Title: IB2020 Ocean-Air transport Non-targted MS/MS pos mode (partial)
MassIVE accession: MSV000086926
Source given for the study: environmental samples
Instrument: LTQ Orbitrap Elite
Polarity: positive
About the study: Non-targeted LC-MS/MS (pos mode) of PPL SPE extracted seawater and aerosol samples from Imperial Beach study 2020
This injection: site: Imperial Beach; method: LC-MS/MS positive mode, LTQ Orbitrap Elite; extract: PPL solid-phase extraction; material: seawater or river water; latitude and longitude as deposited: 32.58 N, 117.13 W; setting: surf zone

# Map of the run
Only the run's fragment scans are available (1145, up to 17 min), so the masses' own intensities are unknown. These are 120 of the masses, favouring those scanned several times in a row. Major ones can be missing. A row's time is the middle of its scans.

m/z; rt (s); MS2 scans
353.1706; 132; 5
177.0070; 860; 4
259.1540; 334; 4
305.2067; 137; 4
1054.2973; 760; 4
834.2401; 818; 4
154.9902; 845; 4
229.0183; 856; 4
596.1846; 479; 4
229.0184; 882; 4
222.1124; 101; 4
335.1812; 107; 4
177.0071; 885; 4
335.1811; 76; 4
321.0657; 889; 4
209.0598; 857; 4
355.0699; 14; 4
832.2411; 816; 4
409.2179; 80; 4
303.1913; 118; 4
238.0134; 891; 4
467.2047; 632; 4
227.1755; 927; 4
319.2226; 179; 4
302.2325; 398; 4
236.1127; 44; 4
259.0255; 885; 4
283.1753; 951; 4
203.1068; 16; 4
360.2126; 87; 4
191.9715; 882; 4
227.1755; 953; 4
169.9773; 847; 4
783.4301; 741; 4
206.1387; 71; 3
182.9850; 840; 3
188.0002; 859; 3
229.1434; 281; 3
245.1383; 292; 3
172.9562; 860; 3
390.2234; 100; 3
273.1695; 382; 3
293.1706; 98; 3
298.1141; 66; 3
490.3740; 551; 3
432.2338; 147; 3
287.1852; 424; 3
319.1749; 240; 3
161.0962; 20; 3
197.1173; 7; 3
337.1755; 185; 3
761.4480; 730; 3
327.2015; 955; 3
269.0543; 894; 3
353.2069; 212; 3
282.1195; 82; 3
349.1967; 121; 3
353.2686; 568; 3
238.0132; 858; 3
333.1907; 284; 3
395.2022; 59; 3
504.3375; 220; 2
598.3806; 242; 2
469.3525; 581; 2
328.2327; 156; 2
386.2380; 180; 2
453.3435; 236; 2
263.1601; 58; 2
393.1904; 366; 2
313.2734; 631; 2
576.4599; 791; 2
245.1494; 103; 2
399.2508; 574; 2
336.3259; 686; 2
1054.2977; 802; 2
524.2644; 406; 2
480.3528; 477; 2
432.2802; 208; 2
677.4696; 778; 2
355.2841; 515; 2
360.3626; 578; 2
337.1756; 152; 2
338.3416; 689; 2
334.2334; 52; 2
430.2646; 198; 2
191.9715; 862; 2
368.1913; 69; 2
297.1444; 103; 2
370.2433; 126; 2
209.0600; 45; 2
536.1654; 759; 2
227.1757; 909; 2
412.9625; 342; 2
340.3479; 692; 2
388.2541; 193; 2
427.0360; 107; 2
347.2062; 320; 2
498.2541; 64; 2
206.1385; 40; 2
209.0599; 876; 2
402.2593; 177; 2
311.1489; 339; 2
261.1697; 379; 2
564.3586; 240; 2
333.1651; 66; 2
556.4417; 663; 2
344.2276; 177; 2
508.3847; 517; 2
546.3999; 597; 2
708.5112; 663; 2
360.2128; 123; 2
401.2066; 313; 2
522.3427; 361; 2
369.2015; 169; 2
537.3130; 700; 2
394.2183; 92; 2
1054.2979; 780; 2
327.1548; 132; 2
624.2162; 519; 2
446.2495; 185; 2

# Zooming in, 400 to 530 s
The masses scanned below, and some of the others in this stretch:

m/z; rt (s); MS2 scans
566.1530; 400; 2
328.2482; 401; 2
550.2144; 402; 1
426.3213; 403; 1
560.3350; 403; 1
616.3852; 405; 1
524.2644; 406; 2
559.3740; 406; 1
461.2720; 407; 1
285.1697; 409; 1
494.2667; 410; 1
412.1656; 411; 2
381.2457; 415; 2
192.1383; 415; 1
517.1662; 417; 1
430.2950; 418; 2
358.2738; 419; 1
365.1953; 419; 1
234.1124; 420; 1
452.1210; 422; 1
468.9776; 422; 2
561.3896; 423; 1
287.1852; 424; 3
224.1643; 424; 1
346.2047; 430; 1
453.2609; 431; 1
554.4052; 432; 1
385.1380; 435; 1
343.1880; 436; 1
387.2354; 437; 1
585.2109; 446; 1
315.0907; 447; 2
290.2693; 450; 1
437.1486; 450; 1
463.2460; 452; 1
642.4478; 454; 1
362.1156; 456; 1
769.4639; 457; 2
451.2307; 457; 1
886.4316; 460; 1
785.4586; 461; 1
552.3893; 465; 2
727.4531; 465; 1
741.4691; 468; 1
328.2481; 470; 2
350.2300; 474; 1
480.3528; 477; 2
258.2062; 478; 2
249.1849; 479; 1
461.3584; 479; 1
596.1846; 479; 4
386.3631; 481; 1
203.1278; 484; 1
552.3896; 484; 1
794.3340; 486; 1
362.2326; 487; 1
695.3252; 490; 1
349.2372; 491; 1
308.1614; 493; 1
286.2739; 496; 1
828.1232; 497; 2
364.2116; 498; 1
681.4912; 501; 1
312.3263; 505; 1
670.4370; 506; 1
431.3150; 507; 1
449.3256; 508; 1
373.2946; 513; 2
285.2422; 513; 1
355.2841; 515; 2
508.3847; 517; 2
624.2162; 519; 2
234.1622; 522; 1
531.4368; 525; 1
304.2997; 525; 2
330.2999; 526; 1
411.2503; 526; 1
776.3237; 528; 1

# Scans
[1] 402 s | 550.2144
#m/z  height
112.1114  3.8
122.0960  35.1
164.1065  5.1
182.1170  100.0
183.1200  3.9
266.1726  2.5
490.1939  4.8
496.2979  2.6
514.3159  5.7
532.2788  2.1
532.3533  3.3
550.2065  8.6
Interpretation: By mass alone: 164.1065 C10H14NO+, 122.0960 C8H12N+. No formula scored well. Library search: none.

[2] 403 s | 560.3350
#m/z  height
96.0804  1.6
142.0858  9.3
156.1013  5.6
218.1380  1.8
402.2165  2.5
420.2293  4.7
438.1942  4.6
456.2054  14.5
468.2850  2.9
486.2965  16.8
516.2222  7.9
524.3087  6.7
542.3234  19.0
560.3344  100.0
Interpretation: Mass differences fit H2O to 542.3234. By mass alone: 156.1013 C8H14NO2+, 142.0858 C7H12NO2+, 96.0804 C6H10N+. No formula scored well. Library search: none.

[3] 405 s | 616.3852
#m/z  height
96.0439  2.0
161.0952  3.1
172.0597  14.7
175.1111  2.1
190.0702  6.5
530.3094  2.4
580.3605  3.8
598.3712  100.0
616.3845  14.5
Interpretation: Ion formula probably C35H54NO8+.
Peaks: m/z 172.0597 C7H10NO4+; m/z 190.0702 C7H12NO5+; m/z 598.3712 C35H52NO7+ (loss of H2O); m/z 616.3845 precursor

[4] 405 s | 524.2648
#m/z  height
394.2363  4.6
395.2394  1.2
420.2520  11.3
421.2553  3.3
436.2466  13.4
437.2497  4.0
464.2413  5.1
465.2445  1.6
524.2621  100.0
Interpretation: Ion formula probably C30H38NO7+.
Peaks: m/z 394.2363 C25H32NO3+; m/z 420.2520 C27H34NO3+; m/z 436.2466 C27H34NO4+ (loss of C3H4O3); m/z 464.2413 C28H34NO5+ (loss of C2H4O2); m/z 524.2621 precursor

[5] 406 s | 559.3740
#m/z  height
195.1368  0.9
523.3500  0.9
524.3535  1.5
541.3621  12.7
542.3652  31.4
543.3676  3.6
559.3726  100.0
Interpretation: Ion formula probably C32H51N2O6+. A better scan would help confirm this.

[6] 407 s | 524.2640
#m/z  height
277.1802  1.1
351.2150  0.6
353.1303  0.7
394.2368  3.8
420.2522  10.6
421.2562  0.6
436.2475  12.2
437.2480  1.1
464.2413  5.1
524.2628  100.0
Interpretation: Ion formula probably C30H38NO7+.
Peaks: m/z 351.2150 C20H31O5+; m/z 394.2368 C25H32NO3+; m/z 420.2522 C27H34NO3+; m/z 436.2475 C27H34NO4+ (loss of C3H4O3); m/z 464.2413 C28H34NO5+ (loss of C2H4O2); m/z 524.2628 precursor

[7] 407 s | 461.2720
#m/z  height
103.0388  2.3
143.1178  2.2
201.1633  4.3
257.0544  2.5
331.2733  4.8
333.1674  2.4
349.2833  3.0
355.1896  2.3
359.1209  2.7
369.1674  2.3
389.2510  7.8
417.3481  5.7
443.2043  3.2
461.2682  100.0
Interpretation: The ion is C21H42NaO9+. This ion alone may not settle the call.

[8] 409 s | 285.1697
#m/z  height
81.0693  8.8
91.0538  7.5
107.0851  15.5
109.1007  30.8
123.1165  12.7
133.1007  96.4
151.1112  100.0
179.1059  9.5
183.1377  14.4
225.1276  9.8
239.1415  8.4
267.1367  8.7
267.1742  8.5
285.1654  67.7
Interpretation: Ion formula probably C15H25O5+.
Peaks: m/z 81.0693 C6H9+; m/z 91.0538 C7H7+; m/z 107.0851 C8H11+; m/z 109.1007 C8H13+; m/z 123.1165 C9H15+; m/z 133.1007 C10H13+; m/z 151.1112 C10H15O+; m/z 179.1059 C11H15O2+; m/z 183.1377 C11H19O2+; m/z 285.1654 precursor

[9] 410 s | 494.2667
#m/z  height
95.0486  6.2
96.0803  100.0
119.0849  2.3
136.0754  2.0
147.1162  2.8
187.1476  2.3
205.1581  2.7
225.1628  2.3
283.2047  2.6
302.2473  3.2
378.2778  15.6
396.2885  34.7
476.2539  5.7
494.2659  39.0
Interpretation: Mass differences fit H3PO4 to 396.2885. By mass alone: 96.0803 C6H10N+, 95.0486 C6H7O+. Candidate ion formulas, none certain: C27H41ClNO5+ 0.09. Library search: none.

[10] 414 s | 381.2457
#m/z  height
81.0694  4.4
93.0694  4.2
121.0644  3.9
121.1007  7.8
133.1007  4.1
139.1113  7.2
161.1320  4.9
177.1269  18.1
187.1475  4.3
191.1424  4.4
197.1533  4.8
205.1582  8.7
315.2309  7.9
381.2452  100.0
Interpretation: Candidate ion formulas, none certain: C22H37O3S+ 0.84. Assuming C22H37O3S+: assigned ions: 315.2309 C21H31O2+, 205.1582 C14H21O+, 197.1533 C12H21O2+, 191.1424 C13H19O+, 187.1475 C14H19+, 177.1269 C12H17O+, 161.1320 C12H17+, 139.1113 C9H15O+, 133.1007 C10H13+, 121.1007 C9H13+, 121.0644 C8H9O+, 93.0694 C7H9+, 81.0694 C6H9+. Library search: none.

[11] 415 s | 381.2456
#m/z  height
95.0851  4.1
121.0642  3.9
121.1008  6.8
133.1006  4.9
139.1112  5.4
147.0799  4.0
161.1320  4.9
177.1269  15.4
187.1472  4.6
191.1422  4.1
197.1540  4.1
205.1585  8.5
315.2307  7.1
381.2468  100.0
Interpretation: Candidate ion formulas, none certain: C22H37O3S+ 0.75. Assuming C22H37O3S+: assigned ions: 315.2307 C21H31O2+, 205.1585 C14H21O+, 191.1422 C13H19O+, 187.1472 C14H19+, 177.1269 C12H17O+, 161.1320 C12H17+, 147.0799 C10H11O+, 139.1112 C9H15O+, 133.1006 C10H13+, 121.1008 C9H13+, 121.0642 C8H9O+, 95.0851 C7H11+. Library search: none.

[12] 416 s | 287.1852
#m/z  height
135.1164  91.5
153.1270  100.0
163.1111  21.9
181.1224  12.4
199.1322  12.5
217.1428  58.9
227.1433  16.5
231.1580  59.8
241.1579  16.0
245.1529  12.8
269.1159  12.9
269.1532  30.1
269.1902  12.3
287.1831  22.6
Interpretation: The ion is C15H27O5+. A better scan would help confirm this.
Peaks: m/z 135.1164 C10H15+; m/z 153.1270 C10H17O+; m/z 181.1224 C11H17O2+; m/z 199.1322 C11H19O3+ (loss of C4H8O2); m/z 217.1428 C11H21O4+ (loss of C4H6O); m/z 231.1580 C12H23O4+ (loss of C3H4O); m/z 287.1831 precursor

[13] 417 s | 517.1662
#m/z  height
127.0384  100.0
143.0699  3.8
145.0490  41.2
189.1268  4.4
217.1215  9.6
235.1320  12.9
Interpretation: By mass alone: 145.0490 C6H9O4+, 127.0384 C6H7O3+. No formula scored well. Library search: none.

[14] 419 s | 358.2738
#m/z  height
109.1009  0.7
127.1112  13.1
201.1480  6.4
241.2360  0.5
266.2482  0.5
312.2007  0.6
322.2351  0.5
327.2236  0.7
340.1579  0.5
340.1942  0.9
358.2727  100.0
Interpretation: Ion formula probably C23H36NO2+. A better scan would help confirm this.
Peaks: m/z 109.1009 C8H13+; m/z 127.1112 C8H15O+; m/z 358.2727 precursor

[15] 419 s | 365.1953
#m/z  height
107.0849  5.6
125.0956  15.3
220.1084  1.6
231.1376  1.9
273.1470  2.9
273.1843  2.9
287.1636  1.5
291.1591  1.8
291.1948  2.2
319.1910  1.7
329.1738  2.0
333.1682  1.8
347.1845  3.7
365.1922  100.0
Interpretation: Likely formula C20H28O6 ([M+H]+, ion C20H29O6+).
Peaks: m/z 107.0849 C8H11+; m/z 125.0956 C8H13O+; m/z 220.1084 C13H16O3+•; m/z 231.1376 C15H19O2+; m/z 273.1470 C17H21O3+ (loss of C3H8O3); m/z 273.1843 C18H25O2+ (loss of C2H4O4); m/z 287.1636 C18H23O3+ (loss of C2H6O3); m/z 291.1948 C18H27O3+ (loss of C2H2O3); m/z 329.1738 C20H25O4+ (loss of 2 H2O); m/z 333.1682 C19H25O5+ (loss of CH4O); m/z 347.1845 C20H27O5+ (loss of H2O); m/z 365.1922 precursor

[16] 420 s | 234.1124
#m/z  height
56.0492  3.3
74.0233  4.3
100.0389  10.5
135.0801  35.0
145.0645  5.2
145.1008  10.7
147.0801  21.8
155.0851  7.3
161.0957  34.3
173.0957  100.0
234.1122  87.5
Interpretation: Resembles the [M+H]+ spectrum of Metaxalone (Cc1cc(C)cc(OCC2CNC(=O)O2)c1, m/z 222.1125); the precursor differs by +C. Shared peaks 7, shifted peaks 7. Formula C13H15NO3, [M+H]+. The scaffold is a hypothesis.
Peaks: m/z 56.0492 C3H6N+; m/z 74.0233 C2H4NO2+; m/z 100.0389 C4H6NO2+; m/z 135.0801 C9H11O+ (loss of C4H5NO2); m/z 145.0645 C10H9O+ (loss of C3H7NO2); m/z 145.1008 C11H13+ (loss of C2H3NO3); m/z 147.0801 C10H11O+ (loss of C3H5NO2); m/z 155.0851 C12H11+ (loss of CH5NO3); m/z 161.0957 C11H13O+ (loss of C2H3NO2); m/z 173.0957 C12H13O+ (loss of CH3NO2); m/z 234.1122 precursor

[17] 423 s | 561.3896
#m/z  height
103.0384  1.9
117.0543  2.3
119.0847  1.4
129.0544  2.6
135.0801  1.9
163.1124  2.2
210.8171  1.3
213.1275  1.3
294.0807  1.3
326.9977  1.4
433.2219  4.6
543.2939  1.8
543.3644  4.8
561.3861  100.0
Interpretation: By mass alone: 135.0801 C9H11O+, 129.0544 C6H9O3+, 119.0847 C9H11+, 117.0543 C5H9O3+, 103.0384 C4H7O3+. No formula scored well. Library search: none.

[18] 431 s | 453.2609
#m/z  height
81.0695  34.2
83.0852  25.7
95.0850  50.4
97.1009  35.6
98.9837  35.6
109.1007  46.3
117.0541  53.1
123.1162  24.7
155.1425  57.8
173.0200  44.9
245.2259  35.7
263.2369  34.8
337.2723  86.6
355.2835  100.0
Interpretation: Mass differences fit H3PO4 to 355.2835. By mass alone: 155.1425 C10H19O+, 123.1162 C9H15+, 117.0541 C5H9O3+, 109.1007 C8H13+, 97.1009 C7H13+, 95.0850 C7H11+, 83.0852 C6H11+, 81.0695 C6H9+. No formula scored well. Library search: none.

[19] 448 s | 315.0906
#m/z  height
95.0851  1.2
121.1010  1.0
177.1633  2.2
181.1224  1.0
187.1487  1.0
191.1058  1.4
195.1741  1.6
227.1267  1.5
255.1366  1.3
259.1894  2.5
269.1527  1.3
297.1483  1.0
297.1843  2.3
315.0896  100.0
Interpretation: By mass alone: 121.1010 C9H13+, 95.0851 C7H11+. No formula scored well. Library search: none.

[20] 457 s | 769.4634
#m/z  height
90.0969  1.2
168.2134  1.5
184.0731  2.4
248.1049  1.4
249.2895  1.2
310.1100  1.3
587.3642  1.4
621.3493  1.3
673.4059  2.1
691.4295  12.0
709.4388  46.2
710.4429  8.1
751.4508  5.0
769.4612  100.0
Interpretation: Mass differences fit H2O to 751.4508, C2H4O2 to 709.4388. No formula scored well. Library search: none.

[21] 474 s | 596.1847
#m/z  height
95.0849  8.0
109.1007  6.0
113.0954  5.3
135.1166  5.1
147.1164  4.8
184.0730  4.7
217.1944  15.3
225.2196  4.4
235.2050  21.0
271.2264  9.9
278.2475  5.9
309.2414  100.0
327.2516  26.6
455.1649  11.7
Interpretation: Mass differences fit C2H8NO4P to 455.1649. By mass alone: 135.1166 C10H15+, 113.0954 C7H13O+, 109.1007 C8H13+, 95.0849 C7H11+. No formula scored well. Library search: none.

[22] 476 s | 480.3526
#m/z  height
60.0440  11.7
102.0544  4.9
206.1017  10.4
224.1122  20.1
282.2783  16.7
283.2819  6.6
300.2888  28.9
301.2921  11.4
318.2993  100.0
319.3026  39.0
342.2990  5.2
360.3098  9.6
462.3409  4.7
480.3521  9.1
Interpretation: Tentatively the lipid HexSPB 18:0;O3 (C24H49NO8, [M+H]+).
Peaks: m/z 60.0440 C2H6NO+; m/z 102.0544 C4H8NO2+; m/z 206.1017 C8H16NO5+; m/z 224.1122 C8H18NO6+; m/z 282.2783 C18H36NO+; m/z 300.2888 C18H38NO2+; m/z 318.2993 C18H40NO3+; m/z 342.2990 C20H40NO3+; m/z 360.3098 C20H42NO4+; m/z 462.3409 C24H48NO7+ (loss of H2O); m/z 480.3521 precursor

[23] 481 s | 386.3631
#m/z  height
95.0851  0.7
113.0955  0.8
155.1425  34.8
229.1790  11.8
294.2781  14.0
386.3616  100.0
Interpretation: Ion formula probably C23H48NO3+.
Peaks: m/z 155.1425 C10H19O+; m/z 229.1790 C13H25O3+; m/z 386.3616 precursor

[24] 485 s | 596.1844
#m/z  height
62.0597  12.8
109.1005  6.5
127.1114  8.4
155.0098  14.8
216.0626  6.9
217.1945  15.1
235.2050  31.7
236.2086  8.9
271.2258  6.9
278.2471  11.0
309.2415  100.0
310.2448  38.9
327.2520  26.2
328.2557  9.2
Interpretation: By mass alone: 127.1114 C8H15O+, 109.1005 C8H13+, 62.0597 C2H8NO+. No formula scored well. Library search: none.

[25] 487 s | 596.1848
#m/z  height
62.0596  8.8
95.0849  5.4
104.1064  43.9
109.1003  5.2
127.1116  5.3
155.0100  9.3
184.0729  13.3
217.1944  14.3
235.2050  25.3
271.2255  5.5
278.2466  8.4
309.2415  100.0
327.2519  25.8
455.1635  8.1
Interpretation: By mass alone: 127.1116 C8H15O+, 109.1003 C8H13+, 104.1064 C5H14NO+, 95.0849 C7H11+, 62.0596 C2H8NO+. No formula scored well. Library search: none.

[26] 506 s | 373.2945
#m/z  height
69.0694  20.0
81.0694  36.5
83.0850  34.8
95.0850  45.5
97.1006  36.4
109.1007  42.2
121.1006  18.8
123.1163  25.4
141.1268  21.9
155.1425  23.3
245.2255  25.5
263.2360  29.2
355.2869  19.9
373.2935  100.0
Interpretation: Tentatively the lipid MG 18:1;O (C21H40O5, [M+H]+).
Peaks: m/z 69.0694 C5H9+; m/z 81.0694 C6H9+; m/z 83.0850 C6H11+; m/z 95.0850 C7H11+; m/z 97.1006 C7H13+; m/z 109.1007 C8H13+; m/z 121.1006 C9H13+; m/z 123.1163 C9H15+; m/z 141.1268 C9H17O+; m/z 155.1425 C10H19O+; m/z 245.2255 C18H29+; m/z 263.2360 C18H31O+; m/z 373.2935 precursor

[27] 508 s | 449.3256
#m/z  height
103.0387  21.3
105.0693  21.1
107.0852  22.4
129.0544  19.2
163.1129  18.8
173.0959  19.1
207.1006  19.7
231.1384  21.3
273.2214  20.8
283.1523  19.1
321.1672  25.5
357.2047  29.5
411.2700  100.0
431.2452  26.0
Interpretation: Ion formula probably C27H45O5+.

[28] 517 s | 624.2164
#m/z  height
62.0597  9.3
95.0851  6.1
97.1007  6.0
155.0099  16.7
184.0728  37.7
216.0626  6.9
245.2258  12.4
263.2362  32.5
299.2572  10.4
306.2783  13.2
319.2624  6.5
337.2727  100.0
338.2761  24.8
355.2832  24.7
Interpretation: By mass alone: 97.1007 C7H13+, 95.0851 C7H11+, 62.0597 C2H8NO+. No formula scored well. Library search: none.

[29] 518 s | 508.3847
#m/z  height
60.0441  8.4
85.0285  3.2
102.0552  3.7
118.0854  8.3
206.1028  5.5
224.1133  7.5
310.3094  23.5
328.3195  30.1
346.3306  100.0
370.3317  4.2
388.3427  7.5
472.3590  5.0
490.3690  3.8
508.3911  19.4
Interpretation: Tentatively the lipid HexSPB 20:0;O3 (C26H53NO8, [M+H]+).
Peaks: m/z 60.0441 C2H6NO+; m/z 118.0854 C5H12NO2+; m/z 310.3094 C20H40NO+; m/z 328.3195 C20H42NO2+; m/z 346.3306 C20H44NO3+

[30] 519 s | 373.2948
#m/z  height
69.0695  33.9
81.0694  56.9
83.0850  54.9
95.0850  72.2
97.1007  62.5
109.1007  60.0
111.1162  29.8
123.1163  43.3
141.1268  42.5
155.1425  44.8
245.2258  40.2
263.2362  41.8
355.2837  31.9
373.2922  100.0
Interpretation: Tentatively the lipid MG 18:1;O (C21H40O5, [M+H]+).
Peaks: m/z 69.0695 C5H9+; m/z 81.0694 C6H9+; m/z 83.0850 C6H11+; m/z 95.0850 C7H11+; m/z 97.1007 C7H13+; m/z 109.1007 C8H13+; m/z 111.1162 C8H15+; m/z 123.1163 C9H15+; m/z 141.1268 C9H17O+; m/z 155.1425 C10H19O+; m/z 245.2258 C18H29+; m/z 263.2362 C18H31O+; m/z 355.2837 C21H39O4+ (loss of H2O); m/z 373.2922 precursor

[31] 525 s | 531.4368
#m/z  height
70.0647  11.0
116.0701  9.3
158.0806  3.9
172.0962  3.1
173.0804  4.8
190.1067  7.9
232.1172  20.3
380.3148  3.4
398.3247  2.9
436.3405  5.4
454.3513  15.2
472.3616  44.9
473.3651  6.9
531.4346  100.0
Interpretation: Mass differences fit C3H9N to 472.3616. Candidate ion formulas, none certain: C29H59N2O6+ 0.77. Assuming C29H59N2O6+: assigned ions: 472.3616 C26H50NO6+, 454.3513 C26H48NO5+, 436.3405 C26H46NO4+, 398.3247 C23H44NO4+, 232.1172 C10H18NO5+, 190.1067 C8H16NO4+, 173.0804 C8H13O4+, 172.0962 C8H14NO3+, 158.0806 C7H12NO3+, 116.0701 C5H10NO2+, 70.0647 C4H8N+. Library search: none.

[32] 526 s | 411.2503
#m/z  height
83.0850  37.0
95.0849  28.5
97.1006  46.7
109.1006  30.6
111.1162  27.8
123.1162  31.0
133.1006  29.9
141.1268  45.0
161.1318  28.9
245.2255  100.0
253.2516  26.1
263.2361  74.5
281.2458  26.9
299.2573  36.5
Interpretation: Candidate ion formulas, none certain: C19H40O7P+ 0.64; C24H36NaO4+ 0.17. If right, neutral C19H39O7P, [M+H]+. Assuming C19H40O7P+: fragment formulas: 299.2573 C18H35O3+, 281.2458 C18H33O2+, 263.2361 C18H31O+, 253.2516 C17H33O+, 245.2255 C18H29+, 161.1318 C12H17+, 141.1268 C9H17O+, 133.1006 C10H13+, 123.1162 C9H15+, 111.1162 C8H15+, 109.1006 C8H13+, 97.1006 C7H13+, 95.0849 C7H11+, 83.0850 C6H11+. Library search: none.

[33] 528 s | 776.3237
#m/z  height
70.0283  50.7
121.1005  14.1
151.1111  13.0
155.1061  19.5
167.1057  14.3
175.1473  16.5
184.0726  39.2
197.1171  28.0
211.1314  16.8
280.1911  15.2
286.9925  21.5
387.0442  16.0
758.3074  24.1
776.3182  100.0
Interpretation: By mass alone: 155.1061 C9H15O2+, 151.1111 C10H15O+, 121.1005 C9H13+, 70.0283 C3H4NO+. No formula scored well. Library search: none.

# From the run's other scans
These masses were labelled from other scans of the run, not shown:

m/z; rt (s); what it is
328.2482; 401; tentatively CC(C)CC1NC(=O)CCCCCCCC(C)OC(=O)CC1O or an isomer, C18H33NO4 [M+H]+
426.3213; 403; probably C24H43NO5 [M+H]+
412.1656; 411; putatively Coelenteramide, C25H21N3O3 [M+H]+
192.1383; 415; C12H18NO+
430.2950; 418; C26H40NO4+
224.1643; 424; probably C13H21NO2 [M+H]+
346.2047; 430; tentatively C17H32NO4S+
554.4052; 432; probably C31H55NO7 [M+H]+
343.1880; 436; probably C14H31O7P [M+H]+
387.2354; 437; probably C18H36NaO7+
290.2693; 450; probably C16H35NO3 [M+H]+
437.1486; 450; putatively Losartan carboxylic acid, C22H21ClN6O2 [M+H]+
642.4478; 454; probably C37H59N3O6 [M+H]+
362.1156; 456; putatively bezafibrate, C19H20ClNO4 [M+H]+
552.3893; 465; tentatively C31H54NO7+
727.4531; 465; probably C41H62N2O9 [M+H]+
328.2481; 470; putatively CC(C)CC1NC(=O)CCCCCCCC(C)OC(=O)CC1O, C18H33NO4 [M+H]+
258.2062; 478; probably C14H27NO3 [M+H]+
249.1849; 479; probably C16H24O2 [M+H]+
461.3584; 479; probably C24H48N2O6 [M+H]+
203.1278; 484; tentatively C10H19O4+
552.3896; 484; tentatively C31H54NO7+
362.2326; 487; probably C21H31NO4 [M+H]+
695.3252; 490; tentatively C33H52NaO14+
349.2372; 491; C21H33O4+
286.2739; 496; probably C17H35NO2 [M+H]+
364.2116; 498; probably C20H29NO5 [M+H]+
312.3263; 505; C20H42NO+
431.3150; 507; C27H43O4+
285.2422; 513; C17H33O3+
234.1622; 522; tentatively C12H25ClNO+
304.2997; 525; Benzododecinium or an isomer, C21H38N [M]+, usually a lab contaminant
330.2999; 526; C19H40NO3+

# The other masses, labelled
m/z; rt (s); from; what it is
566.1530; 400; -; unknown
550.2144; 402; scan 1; unknown
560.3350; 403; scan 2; unknown
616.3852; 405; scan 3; tentatively C35H54NO8+
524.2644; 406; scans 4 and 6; tentatively C30H38NO7+
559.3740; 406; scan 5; tentatively C32H51N2O6+
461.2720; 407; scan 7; probably C21H42NaO9+
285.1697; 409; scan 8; tentatively C15H25O5+
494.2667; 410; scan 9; unknown
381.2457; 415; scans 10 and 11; unknown
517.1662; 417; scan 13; unknown
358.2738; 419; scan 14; tentatively C23H36NO2+
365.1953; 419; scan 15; probably C20H28O6 [M+H]+
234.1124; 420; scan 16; probably C13H15NO3 [M+H]+
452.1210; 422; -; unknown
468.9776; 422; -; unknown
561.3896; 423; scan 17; unknown
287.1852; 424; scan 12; probably C15H27O5+
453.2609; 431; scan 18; unknown
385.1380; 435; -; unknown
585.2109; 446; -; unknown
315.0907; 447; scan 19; unknown
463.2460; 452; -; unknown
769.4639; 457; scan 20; unknown
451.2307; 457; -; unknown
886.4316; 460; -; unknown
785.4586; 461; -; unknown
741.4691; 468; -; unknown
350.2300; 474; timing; probably [M+Na]+ of the molecule that gives 328.2481 (putatively CC(C)CC1NC(=O)CCCCCCCC(C)OC(=O)CC1O)
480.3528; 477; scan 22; tentatively HexSPB 18:0;O3, C24H49NO8 [M+H]+
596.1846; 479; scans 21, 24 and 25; unknown
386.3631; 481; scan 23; tentatively C23H48NO3+
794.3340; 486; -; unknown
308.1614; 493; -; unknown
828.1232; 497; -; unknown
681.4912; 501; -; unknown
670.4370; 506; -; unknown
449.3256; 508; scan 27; tentatively C27H45O5+
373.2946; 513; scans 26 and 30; tentatively MG 18:1;O, C21H40O5 [M+H]+
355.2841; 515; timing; probably [M+H-H2O]+ of the molecule that gives 373.2946 (tentatively MG 18:1;O)
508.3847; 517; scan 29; tentatively HexSPB 20:0;O3, C26H53NO8 [M+H]+
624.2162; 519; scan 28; unknown
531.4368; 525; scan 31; unknown
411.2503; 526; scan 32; unknown
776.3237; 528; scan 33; unknown

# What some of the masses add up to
- At 470 s, 2 masses probably come from one molecule, putatively CC(C)CC1NC(=O)CCCCCCCC(C)OC(=O)CC1O (C18H33NO4): 328.2481 [M+H]+ and 350.2300 [M+Na]+.
- At 513 s, 2 masses probably come from one molecule, tentatively MG 18:1;O (C21H40O5): 373.2946 [M+H]+ and 355.2841 [M+H-H2O]+.